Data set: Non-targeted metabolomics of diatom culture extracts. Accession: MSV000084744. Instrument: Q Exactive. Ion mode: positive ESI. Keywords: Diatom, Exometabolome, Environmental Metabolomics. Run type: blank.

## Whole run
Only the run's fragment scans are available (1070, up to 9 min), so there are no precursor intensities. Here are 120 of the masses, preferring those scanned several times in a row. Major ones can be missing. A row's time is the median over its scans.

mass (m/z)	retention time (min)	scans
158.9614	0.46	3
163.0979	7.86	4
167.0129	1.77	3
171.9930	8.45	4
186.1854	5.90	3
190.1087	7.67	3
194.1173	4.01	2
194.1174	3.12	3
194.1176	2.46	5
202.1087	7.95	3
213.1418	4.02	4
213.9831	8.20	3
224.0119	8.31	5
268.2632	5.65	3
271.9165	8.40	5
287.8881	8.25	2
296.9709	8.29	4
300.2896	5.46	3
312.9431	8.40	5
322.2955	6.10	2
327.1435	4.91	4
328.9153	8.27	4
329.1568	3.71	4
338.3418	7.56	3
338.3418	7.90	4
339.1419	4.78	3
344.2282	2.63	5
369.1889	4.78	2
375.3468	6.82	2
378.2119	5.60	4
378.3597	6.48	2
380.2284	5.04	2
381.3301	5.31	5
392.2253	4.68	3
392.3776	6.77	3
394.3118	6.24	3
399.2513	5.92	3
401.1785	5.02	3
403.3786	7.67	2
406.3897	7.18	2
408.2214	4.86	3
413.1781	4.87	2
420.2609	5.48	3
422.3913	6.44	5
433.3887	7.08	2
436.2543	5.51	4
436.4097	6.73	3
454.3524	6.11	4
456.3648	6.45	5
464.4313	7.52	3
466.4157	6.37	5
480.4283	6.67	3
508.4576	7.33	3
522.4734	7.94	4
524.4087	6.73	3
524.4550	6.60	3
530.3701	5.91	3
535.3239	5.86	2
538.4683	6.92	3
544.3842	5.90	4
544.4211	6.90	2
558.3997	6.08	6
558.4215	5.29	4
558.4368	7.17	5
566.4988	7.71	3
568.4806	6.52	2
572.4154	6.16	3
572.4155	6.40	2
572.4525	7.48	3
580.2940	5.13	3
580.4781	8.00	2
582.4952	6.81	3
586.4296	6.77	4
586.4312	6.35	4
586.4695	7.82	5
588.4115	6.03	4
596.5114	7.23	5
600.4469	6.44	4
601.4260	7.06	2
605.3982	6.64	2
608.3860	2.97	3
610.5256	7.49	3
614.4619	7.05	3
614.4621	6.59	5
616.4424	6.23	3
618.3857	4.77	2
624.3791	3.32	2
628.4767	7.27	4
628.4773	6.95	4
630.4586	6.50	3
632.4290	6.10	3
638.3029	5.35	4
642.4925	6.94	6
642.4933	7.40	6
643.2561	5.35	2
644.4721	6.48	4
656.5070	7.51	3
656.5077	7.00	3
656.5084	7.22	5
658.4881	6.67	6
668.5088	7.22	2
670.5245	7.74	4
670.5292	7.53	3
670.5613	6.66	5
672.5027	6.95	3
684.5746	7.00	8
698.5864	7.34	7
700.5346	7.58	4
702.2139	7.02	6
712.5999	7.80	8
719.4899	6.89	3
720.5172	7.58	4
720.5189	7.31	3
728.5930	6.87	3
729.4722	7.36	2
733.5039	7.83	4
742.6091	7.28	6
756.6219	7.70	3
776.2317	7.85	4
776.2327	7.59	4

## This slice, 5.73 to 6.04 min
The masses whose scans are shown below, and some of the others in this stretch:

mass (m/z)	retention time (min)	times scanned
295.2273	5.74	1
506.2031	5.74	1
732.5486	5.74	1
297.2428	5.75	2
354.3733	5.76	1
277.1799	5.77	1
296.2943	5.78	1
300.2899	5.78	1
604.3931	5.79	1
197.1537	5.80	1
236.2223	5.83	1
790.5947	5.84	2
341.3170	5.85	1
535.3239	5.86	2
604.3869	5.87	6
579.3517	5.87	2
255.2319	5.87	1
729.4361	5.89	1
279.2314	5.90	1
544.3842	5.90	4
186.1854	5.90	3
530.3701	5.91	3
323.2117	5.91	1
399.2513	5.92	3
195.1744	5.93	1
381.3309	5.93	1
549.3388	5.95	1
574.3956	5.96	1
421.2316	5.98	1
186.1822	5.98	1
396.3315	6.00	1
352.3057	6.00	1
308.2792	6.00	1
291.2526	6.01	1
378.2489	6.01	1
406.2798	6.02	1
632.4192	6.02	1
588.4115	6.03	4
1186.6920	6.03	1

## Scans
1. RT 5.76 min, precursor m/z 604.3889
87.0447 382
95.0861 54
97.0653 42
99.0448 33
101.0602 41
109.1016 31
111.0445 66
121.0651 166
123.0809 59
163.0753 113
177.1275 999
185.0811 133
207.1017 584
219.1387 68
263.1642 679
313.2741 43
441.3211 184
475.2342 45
[M+NH4]+ of C34H50O8, probably Cc1cc(CCC(=O)OCCOCCOCCOC(=O)CCc2cc(C)c(O)c(C(C)(C)C)c2)cc(C(C)(C)C)c1O. Class: Benzene and substituted derivatives.
Peak formulas, by exact mass:
  87.0447 C4H7O2+
  95.0861 C7H11+
  97.0653 C6H9O+
  101.0602 C5H9O2+
  111.0445 C6H7O2+
  121.0651 C8H9O+
  123.0809 C8H11O+
  163.0753 C10H11O2+
  177.1275 C12H17O+ from *Cc1cc(C)c(O)c(C(C)(C)C)c1
  185.0811 C9H13O4+
  207.1017 C12H15O3+
  219.1387 C14H19O2+ from *C(=O)CCc1cc(C)c(O)c(C(C)(C)C)c1
  263.1642 C16H23O3+ from *CCOC(=O)CCc1cc(C)c(O)c(C(C)(C)C)c1
  313.2741 C19H37O3+
  441.3211 C25H45O6+
  475.2342 C26H35O8+
Possible structures for C34H50O8 [M+NH4]+ (probability):
  Cc1cc(CCC(=O)OCCOCCOCCOC(=O)CCc2cc(C)c(O)c(C(C)(C)C)c2)cc(C(C)(C)C)c1O: 0.81
  something else: 0.19

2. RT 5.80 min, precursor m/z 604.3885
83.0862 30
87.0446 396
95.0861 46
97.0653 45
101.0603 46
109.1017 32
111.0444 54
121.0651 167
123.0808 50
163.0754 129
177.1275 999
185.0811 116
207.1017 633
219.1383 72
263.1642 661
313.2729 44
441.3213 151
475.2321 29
[M+NH4]+ of C34H50O8, probably Cc1cc(CCC(=O)OCCOCCOCCOC(=O)CCc2cc(C)c(O)c(C(C)(C)C)c2)cc(C(C)(C)C)c1O. Class: Benzene and substituted derivatives.
Peak formulas, by exact mass:
  87.0446 C4H7O2+
  95.0861 C7H11+
  97.0653 C6H9O+
  101.0603 C5H9O2+
  111.0444 C6H7O2+
  121.0651 C8H9O+
  123.0808 C8H11O+
  163.0754 C10H11O2+
  177.1275 C12H17O+ from *Cc1cc(C)c(O)c(C(C)(C)C)c1
  185.0811 C9H13O4+
  207.1017 C12H15O3+
  219.1383 C14H19O2+ from *C(=O)CCc1cc(C)c(O)c(C(C)(C)C)c1
  263.1642 C16H23O3+ from *CCOC(=O)CCc1cc(C)c(O)c(C(C)(C)C)c1
  441.3213 C25H45O6+
Possible structures for C34H50O8 [M+NH4]+ (probability):
  Cc1cc(CCC(=O)OCCOCCOCCOC(=O)CCc2cc(C)c(O)c(C(C)(C)C)c2)cc(C(C)(C)C)c1O: 0.82
  something else: 0.18

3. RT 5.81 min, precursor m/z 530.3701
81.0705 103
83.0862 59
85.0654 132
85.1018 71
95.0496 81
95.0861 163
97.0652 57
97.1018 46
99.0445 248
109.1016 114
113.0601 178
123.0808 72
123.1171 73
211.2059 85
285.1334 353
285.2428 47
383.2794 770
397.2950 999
C28H52NO8+; most likely C28H48O8 as [M+NH4]+. No structure assigned. This ion alone may not settle the call.
Peak formulas, by exact mass:
  81.0705 C6H9+
  83.0862 C6H11+
  85.0654 C5H9O+
  85.1018 C6H13+
  95.0496 C6H7O+
  95.0861 C7H11+
  97.0652 C6H9O+
  97.1018 C7H13+
  99.0445 C5H7O2+
  109.1016 C8H13+
  113.0601 C6H9O2+
  123.0808 C8H11O+
  123.1171 C9H15+
  211.2059 C14H27O+
  285.1334 C14H21O6+
  285.2428 C17H33O3+
  383.2794 C22H39O5+
  397.2950 C23H41O5+

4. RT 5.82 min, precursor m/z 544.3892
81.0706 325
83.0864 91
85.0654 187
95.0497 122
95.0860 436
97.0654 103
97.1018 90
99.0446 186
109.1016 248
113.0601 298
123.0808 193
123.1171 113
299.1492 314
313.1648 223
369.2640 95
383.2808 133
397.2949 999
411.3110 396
By mass alone: 123.1171 C9H15+, 109.1016 C8H13+, 99.0446 C5H7O2+, 97.1018 C7H13+, 97.0654 C6H9O+, 95.0860 C7H11+, 95.0497 C6H7O+, 85.0654 C5H9O+, 83.0864 C6H11+, 81.0706 C6H9+.

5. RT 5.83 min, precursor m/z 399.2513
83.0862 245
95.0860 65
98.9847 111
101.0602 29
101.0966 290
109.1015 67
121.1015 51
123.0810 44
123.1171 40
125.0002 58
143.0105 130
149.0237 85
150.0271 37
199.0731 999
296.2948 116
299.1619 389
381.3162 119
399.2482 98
C18H39O7P, [M+H]+: Tri(butoxyethyl)phosphate or an isomer (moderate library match). CCCCOCCOP(=O)(OCCOCCCC)OCCOCCCC. Class: Organic phosphoric acids and derivatives.
Peak formulas, by exact mass:
  83.0862 C6H11+
  98.9847 H4O4P+
  101.0966 C6H13O+
  125.0002 C2H6O4P+
  143.0105 C2H8O5P+
  199.0731 C6H16O5P+
  299.1619 C12H28O6P+
  399.2482 precursor

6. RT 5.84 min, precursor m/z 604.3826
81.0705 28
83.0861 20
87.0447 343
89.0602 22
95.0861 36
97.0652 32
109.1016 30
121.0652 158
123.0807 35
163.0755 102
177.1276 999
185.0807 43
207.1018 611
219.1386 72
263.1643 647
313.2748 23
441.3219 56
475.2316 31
[M+NH4]+ of C34H50O8, probably Cc1cc(CCC(=O)OCCOCCOCCOC(=O)CCc2cc(C)c(O)c(C(C)(C)C)c2)cc(C(C)(C)C)c1O. Class: Benzene and substituted derivatives.
Peak formulas, by exact mass:
  87.0447 C4H7O2+
  121.0652 C8H9O+
  163.0755 C10H11O2+
  177.1276 C12H17O+ from *Cc1cc(C)c(O)c(C(C)(C)C)c1
  185.0807 C9H13O4+
  207.1018 C12H15O3+
  219.1386 C14H19O2+ from *C(=O)CCc1cc(C)c(O)c(C(C)(C)C)c1
  263.1643 C16H23O3+ from *CCOC(=O)CCc1cc(C)c(O)c(C(C)(C)C)c1
  441.3219 C25H45O6+
Possible structures for C34H50O8 [M+NH4]+ (probability):
  Cc1cc(CCC(=O)OCCOCCOCCOC(=O)CCc2cc(C)c(O)c(C(C)(C)C)c2)cc(C(C)(C)C)c1O: 0.83
  something else: 0.17

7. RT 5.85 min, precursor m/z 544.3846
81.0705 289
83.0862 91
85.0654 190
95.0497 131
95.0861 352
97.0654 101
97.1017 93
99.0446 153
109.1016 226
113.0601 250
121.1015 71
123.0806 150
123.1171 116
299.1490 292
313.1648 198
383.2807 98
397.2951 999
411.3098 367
Formula candidates: C29H54NO8+ 0.69. If C29H54NO8+: peaks explained: 411.3098 C24H43O5+, 397.2951 C23H41O5+, 383.2807 C22H39O5+, 313.1648 C16H25O6+, 299.1490 C15H23O6+, 123.1171 C9H15+, 123.0806 C8H11O+, 121.1015 C9H13+, 113.0601 C6H9O2+, 109.1016 C8H13+, 99.0446 C5H7O2+, 97.1017 C7H13+, 97.0654 C6H9O+, 95.0861 C7H11+, 95.0497 C6H7O+, 85.0654 C5H9O+, 83.0862 C6H11+, 81.0705 C6H9+.

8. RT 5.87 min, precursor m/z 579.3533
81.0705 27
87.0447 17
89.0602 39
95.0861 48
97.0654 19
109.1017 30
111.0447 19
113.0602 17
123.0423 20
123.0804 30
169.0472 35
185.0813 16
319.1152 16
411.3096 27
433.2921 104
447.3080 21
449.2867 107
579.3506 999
By mass alone: 113.0602 C6H9O2+, 111.0447 C6H7O2+, 109.1017 C8H13+, 97.0654 C6H9O+, 95.0861 C7H11+, 89.0602 C4H9O2+, 87.0447 C4H7O2+, 81.0705 C6H9+. Commonly read as 89.0602 (polyethylene glycol unit), though other structures fit.

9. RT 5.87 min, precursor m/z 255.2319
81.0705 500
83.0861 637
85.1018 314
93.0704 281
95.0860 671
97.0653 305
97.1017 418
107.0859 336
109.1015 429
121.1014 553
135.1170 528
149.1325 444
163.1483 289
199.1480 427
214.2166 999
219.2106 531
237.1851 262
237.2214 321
Composition C16H31O2+; not identified further. Class: Fatty Acyls.
Peak formulas, by exact mass:
  81.0705 C6H9+
  83.0861 C6H11+
  85.1018 C6H13+
  93.0704 C7H9+
  95.0860 C7H11+
  97.0653 C6H9O+
  97.1017 C7H13+
  107.0859 C8H11+
  109.1015 C8H13+
  121.1014 C9H13+
  135.1170 C10H15+
  219.2106 C16H27+ loss of 2 H2O
  237.2214 C16H29O+ loss of H2O

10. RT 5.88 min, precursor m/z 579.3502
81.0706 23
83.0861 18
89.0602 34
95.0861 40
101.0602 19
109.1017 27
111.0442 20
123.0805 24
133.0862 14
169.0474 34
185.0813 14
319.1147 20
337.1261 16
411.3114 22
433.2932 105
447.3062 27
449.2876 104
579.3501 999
Precursor loses C6H10O4 to 433.2932. By mass alone: 109.1017 C8H13+, 101.0602 C5H9O2+, 95.0861 C7H11+, 89.0602 C4H9O2+, 83.0861 C6H11+, 81.0706 C6H9+. Commonly read as 89.0602 (polyethylene glycol unit), though other structures fit. Formula candidates: C30H52NaO9+ 0.13.

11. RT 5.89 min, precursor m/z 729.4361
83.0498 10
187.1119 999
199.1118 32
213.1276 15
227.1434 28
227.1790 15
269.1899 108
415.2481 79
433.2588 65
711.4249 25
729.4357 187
Formula candidates: C45H61O8+ 0.69. Top candidate: [M+H]+ of C45H60O8. If C45H61O8+: assigned ions: 433.2588 C25H37O6+, 415.2481 C25H35O5+, 269.1899 C19H25O+, 187.1119 C13H15O+.

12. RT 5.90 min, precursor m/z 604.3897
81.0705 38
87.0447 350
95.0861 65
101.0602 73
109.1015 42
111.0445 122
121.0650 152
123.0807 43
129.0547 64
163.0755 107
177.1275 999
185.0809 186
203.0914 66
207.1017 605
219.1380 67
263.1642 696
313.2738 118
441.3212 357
By mass alone: 101.0602 C5H9O2+, 95.0861 C7H11+, 87.0447 C4H7O2+. Formula candidates: C27H58NO13+ 0.24.

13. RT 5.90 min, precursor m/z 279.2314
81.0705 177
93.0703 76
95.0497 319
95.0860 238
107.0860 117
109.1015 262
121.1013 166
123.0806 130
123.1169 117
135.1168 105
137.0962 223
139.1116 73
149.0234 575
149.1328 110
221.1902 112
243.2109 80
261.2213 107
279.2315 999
Composition C18H31O2+; not identified further.
Peak formulas, by exact mass:
  81.0705 C6H9+
  93.0703 C7H9+
  95.0497 C6H7O+
  95.0860 C7H11+
  107.0860 C8H11+
  109.1015 C8H13+
  121.1013 C9H13+
  123.0806 C8H11O+
  123.1169 C9H15+
  135.1168 C10H15+
  137.0962 C9H13O+
  139.1116 C9H15O+
  149.1328 C11H17+
  221.1902 C15H25O+ loss of C3H6O
  243.2109 C18H27+ loss of 2 H2O
  261.2213 C18H29O+ loss of H2O
  279.2315 precursor

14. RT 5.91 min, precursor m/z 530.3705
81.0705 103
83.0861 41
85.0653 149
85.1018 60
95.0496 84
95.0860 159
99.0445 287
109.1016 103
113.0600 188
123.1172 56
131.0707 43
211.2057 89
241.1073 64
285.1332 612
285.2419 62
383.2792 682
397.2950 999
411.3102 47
C28H52NO8+; most likely C28H48O8 as [M+NH4]+. No structure assigned. This ion alone may not settle the call.
Peak formulas, by exact mass:
  81.0705 C6H9+
  83.0861 C6H11+
  85.0653 C5H9O+
  85.1018 C6H13+
  95.0496 C6H7O+
  95.0860 C7H11+
  99.0445 C5H7O2+
  109.1016 C8H13+
  113.0600 C6H9O2+
  123.1172 C9H15+
  131.0707 C6H11O3+
  211.2057 C14H27O+
  241.1073 C12H17O5+
  285.1332 C14H21O6+
  285.2419 C17H33O3+
  383.2792 C22H39O5+
  397.2950 C23H41O5+
  411.3102 C24H43O5+

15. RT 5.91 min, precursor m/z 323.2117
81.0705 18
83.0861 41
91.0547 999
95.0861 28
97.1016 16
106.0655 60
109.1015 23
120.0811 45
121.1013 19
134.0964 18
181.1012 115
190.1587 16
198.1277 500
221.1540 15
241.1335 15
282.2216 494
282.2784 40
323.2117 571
C21H27N2O+; most likely C21H26N2O as [M+H]+. No structure assigned. Class: Benzene and substituted derivatives.
Peak formulas, by exact mass:
  83.0861 C6H11+
  91.0547 C7H7+
  106.0655 C7H8N+
  120.0811 C8H10N+
  181.1012 C14H13+
  198.1277 C14H16N+
  323.2117 precursor
Possible structures for C21H26N2O [M+H]+ (probability):
  3-Cyclohexyl-1,1-dibenzylurea, O=C(NC1CCCCC1)N(Cc1ccccc1)Cc1ccccc1: 0.33
  something else: 0.67

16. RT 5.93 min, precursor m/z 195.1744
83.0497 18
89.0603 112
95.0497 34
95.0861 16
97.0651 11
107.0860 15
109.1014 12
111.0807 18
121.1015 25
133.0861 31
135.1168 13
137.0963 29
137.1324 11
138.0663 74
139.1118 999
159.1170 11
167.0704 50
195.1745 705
C13H23O+; most likely C13H22O as [M+H]+. No structure assigned.
Peak formulas, by exact mass:
  139.1118 C9H15O+ loss of C4H8
  195.1745 precursor

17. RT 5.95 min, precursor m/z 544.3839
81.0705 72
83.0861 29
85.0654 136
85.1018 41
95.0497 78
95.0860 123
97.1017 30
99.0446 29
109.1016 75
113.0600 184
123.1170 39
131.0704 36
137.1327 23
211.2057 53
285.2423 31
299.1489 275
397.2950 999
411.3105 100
Formula candidates: C29H54NO8+ 0.70. If C29H54NO8+: peaks explained: 411.3105 C24H43O5+, 397.2950 C23H41O5+, 299.1489 C15H23O6+, 211.2057 C14H27O+, 113.0600 C6H9O2+, 109.1016 C8H13+, 95.0860 C7H11+, 95.0497 C6H7O+, 85.1018 C6H13+, 85.0654 C5H9O+, 81.0705 C6H9+.

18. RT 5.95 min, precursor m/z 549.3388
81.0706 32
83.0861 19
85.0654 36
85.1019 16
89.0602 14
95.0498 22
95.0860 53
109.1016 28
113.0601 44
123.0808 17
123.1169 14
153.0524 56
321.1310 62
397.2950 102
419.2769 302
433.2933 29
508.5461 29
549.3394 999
By mass alone: 109.1016 C8H13+, 95.0860 C7H11+, 95.0498 C6H7O+, 85.1019 C6H13+, 85.0654 C5H9O+, 83.0861 C6H11+, 81.0706 C6H9+.

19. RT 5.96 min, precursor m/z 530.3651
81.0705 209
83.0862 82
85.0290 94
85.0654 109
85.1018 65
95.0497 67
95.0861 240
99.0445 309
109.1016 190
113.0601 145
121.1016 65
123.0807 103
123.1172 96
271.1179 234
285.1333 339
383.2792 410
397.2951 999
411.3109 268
Best ion formula, uncertain: C28H52NO8+. This ion alone may not settle the call.
Peak formulas, by exact mass:
  81.0705 C6H9+
  83.0862 C6H11+
  85.0290 C4H5O2+
  85.0654 C5H9O+
  85.1018 C6H13+
  95.0497 C6H7O+
  95.0861 C7H11+
  99.0445 C5H7O2+
  109.1016 C8H13+
  113.0601 C6H9O2+
  121.1016 C9H13+
  123.0807 C8H11O+
  123.1172 C9H15+
  271.1179 C13H19O6+
  285.1333 C14H21O6+
  383.2792 C22H39O5+
  397.2951 C23H41O5+
  411.3109 C24H43O5+

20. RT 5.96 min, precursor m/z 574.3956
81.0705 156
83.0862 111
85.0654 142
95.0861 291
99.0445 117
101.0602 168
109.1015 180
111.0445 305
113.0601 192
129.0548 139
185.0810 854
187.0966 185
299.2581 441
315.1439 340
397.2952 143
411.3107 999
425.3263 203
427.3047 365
Formula candidates: C30H56NO9+ 0.69. If C30H56NO9+: peaks explained: 427.3047 C24H43O6+, 425.3263 C25H45O5+, 411.3107 C24H43O5+, 397.2952 C23H41O5+, 315.1439 C15H23O7+, 299.2581 C18H35O3+, 187.0966 C9H15O4+, 185.0810 C9H13O4+, 129.0548 C6H9O3+, 113.0601 C6H9O2+, 111.0445 C6H7O2+, 109.1015 C8H13+, 101.0602 C5H9O2+, 99.0445 C5H7O2+, 95.0861 C7H11+, 85.0654 C5H9O+, 83.0862 C6H11+, 81.0705 C6H9+.

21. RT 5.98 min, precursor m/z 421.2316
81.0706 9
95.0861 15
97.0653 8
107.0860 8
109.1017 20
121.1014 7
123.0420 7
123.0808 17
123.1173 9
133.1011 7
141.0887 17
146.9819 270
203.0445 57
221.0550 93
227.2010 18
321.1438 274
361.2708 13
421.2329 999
C18H39NaO7P+; most likely C18H39O7P as [M+Na]+. No structure assigned. Class: Organic phosphoric acids and derivatives.
Peak formulas, by exact mass:
  95.0861 C7H11+
  109.1017 C8H13+
  123.0808 C8H11O+
  141.0887 C6H14NaO2+
  146.9819 C2H5NaO4P+
  203.0445 C6H13NaO4P+
  221.0550 C6H15NaO5P+
  227.2010 C14H27O2+
  321.1438 C12H27NaO6P+
  421.2329 precursor
Possible structures for C18H39O7P [M+Na]+ (probability):
  Tri(butoxyethyl)phosphate, CCCCOCCOP(=O)(OCCOCCCC)OCCOCCCC: 0.17
  something else: 0.83

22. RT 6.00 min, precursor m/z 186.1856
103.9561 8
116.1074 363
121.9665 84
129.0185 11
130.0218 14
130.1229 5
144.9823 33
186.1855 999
C11H24NO+; most likely C11H23NO as [M+H]+. No structure assigned.
Peak formulas, by exact mass:
  116.1074 C6H14NO+ loss of C5H10
  186.1855 precursor
Possible structures for C11H23NO [M+H]+ (probability):
  4-methyl-N-(2-methylbutyl)pentanamide, CCC(C)CNC(=O)CCC(C)C: 0.18
  CCC(C)CNC(=O)C(C)C(C)C (in silico): 0.07
  N-[(2S)-2-methylbutyl]hexanamide, CCCCCC(=O)NCC(C)CC: 0.03
  something else: 0.72

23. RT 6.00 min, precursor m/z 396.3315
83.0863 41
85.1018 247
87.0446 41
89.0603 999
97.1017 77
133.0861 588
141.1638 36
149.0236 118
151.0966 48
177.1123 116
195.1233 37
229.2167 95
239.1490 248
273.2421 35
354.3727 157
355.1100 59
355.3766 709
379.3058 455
C20H46NO6+; most likely C20H42O6 as [M+NH4]+. No structure assigned. Class: Organooxygen compounds.
Peak formulas, by exact mass:
  83.0863 C6H11+
  85.1018 C6H13+
  87.0446 C4H7O2+
  89.0603 C4H9O2+
  97.1017 C7H13+
  133.0861 C6H13O3+
  151.0966 C6H15O4+
  177.1123 C8H17O4+
  239.1490 C10H23O6+
  379.3058 C20H43O6+ loss of NH3
Possible structures for C20H42O6 [M+NH4]+ (probability):
  2-[2-[2-[2-(2-decoxyethoxy)ethoxy]ethoxy]ethoxy]ethanol, CCCCCCCCCCOCCOCCOCCOCCOCCO: 0.52
  CCCCC(C)CCCCOCCOCCOCCOCCOCCO: 0.06
  CCCCCCC(C)CCOCCOCCOCCOCCOCCO: 0.05
  CC(C)CCCCCCCOCCOCCOCCOCCOCCO: 0.04
  CCCCCC(C)CCCOCCOCCOCCOCCOCCO: 0.04
  something else: 0.29

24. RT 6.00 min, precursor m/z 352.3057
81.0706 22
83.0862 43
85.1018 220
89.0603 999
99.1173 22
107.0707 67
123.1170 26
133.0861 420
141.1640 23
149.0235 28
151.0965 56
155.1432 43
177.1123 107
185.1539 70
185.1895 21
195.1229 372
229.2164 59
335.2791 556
C18H42NO5+; most likely C18H38O5 as [M+NH4]+. No structure assigned. Class: Organooxygen compounds.
Peak formulas, by exact mass:
  83.0862 C6H11+
  85.1018 C6H13+
  107.0707 C4H11O3+
  151.0965 C6H15O4+
  155.1432 C10H19O+
  185.1539 C11H21O2+
  195.1229 C8H19O5+
  335.2791 C18H39O5+ loss of NH3
Possible structures for C18H38O5 [M+NH4]+ (probability):
  2-[2-[2-(2-decoxyethoxy)ethoxy]ethoxy]ethanol, CCCCCCCCCCOCCOCCOCCOCCO: 0.37
  2-[2-[2-[2-(8-methylnonoxy)ethoxy]ethoxy]ethoxy]ethanol, CC(C)CCCCCCCOCCOCCOCCOCCO: 0.05
  something else: 0.58

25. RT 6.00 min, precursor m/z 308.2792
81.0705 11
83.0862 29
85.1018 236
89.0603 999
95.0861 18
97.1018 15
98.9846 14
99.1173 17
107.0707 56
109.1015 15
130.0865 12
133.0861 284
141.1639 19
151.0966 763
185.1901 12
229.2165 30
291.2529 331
Tentatively 2-[2-(2-decoxyethoxy)ethoxy]ethanol, CCCCCCCCCCOCCOCCOCCO or a related isomer (C16H34O4, [M+NH4]+). Class: Organooxygen compounds.
Peak formulas, by exact mass:
  85.1018 C6H13+
  107.0707 C4H11O3+
  151.0966 C6H15O4+
  291.2529 C16H35O4+ loss of NH3

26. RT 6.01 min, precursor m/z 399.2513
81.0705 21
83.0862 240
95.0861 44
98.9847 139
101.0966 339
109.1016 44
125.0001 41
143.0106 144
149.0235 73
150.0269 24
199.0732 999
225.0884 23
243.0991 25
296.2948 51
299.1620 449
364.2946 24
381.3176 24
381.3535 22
Formula C18H39O7P, ion [M+H]+. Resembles Tri(butoxyethyl)phosphate (CCCCOCCOP(=O)(OCCOCCCC)OCCOCCCC) but not peak for peak; possibly an isomer. Belongs to Organic acids and derivatives / Organic phosphoric acids and derivatives.
Peak formulas, by exact mass:
  83.0862 C6H11+
  98.9847 H4O4P+
  101.0966 C6H13O+
  125.0001 C2H6O4P+
  143.0106 C2H8O5P+
  199.0732 C6H16O5P+
  225.0884 C8H18O5P+
  243.0991 C8H20O6P+
  299.1620 C12H28O6P+

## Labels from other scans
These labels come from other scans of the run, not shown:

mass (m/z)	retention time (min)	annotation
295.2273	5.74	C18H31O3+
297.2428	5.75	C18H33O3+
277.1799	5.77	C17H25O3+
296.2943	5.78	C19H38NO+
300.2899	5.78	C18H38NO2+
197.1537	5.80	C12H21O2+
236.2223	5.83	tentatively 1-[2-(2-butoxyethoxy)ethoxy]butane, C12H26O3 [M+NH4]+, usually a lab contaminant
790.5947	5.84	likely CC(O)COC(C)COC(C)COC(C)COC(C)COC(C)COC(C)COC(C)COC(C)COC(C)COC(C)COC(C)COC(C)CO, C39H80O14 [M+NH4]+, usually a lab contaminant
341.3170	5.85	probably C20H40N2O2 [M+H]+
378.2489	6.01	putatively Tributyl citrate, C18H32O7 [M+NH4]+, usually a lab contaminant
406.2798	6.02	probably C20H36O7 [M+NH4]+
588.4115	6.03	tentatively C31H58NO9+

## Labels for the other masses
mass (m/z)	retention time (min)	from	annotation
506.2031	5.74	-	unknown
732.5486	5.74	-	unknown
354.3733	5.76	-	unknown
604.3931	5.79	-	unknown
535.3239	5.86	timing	probably [M+Na]+ of the molecule that gives 530.3701 (C28H48O8)
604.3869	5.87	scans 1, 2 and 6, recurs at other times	likely Cc1cc(CCC(=O)OCCOCCOCCOC(=O)CCc2cc(C)c(O)c(C(C)(C)C)c2)cc(C(C)(C)C)c1O, C34H50O8 [M+NH4]+, usually a lab contaminant (perhaps background, or a peak's tail)
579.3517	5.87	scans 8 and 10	unknown
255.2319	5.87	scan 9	C16H31O2+
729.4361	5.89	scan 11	unknown
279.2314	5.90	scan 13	C18H31O2+
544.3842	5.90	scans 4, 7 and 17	unknown
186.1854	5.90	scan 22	probably C11H23NO [M+H]+
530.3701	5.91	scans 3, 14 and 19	probably C28H48O8 [M+NH4]+
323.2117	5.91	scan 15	probably C21H26N2O [M+H]+
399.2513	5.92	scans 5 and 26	tentatively Tri(butoxyethyl)phosphate or an isomer, C18H39O7P [M+H]+, usually a lab contaminant
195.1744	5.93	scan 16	probably C13H22O [M+H]+
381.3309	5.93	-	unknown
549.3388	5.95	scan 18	unknown
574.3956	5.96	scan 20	unknown
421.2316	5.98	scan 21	probably C18H39O7P [M+Na]+
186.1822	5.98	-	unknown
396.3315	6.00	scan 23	probably C20H42O6 [M+NH4]+
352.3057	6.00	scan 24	probably C18H38O5 [M+NH4]+
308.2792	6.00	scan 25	tentatively 2-[2-(2-decoxyethoxy)ethoxy]ethanol or an isomer, C16H34O4 [M+NH4]+, usually a lab contaminant
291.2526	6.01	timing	probably [M+H]+ of the molecule that gives 308.2792 (tentatively 2-[2-(2-decoxyethoxy)ethoxy]ethanol or an isomer), usually a lab contaminant
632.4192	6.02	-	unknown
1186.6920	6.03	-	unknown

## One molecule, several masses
- At 5.91 min, 2 masses probably come from one molecule, C28H48O8: 530.3701 [M+NH4]+ and 535.3239 [M+Na]+.
- At 6.00 min, 2 masses probably come from one molecule, tentatively 2-[2-(2-decoxyethoxy)ethoxy]ethanol or an isomer (C16H34O4), usually a lab contaminant: 308.2792 [M+NH4]+ and 291.2526 [M+H]+.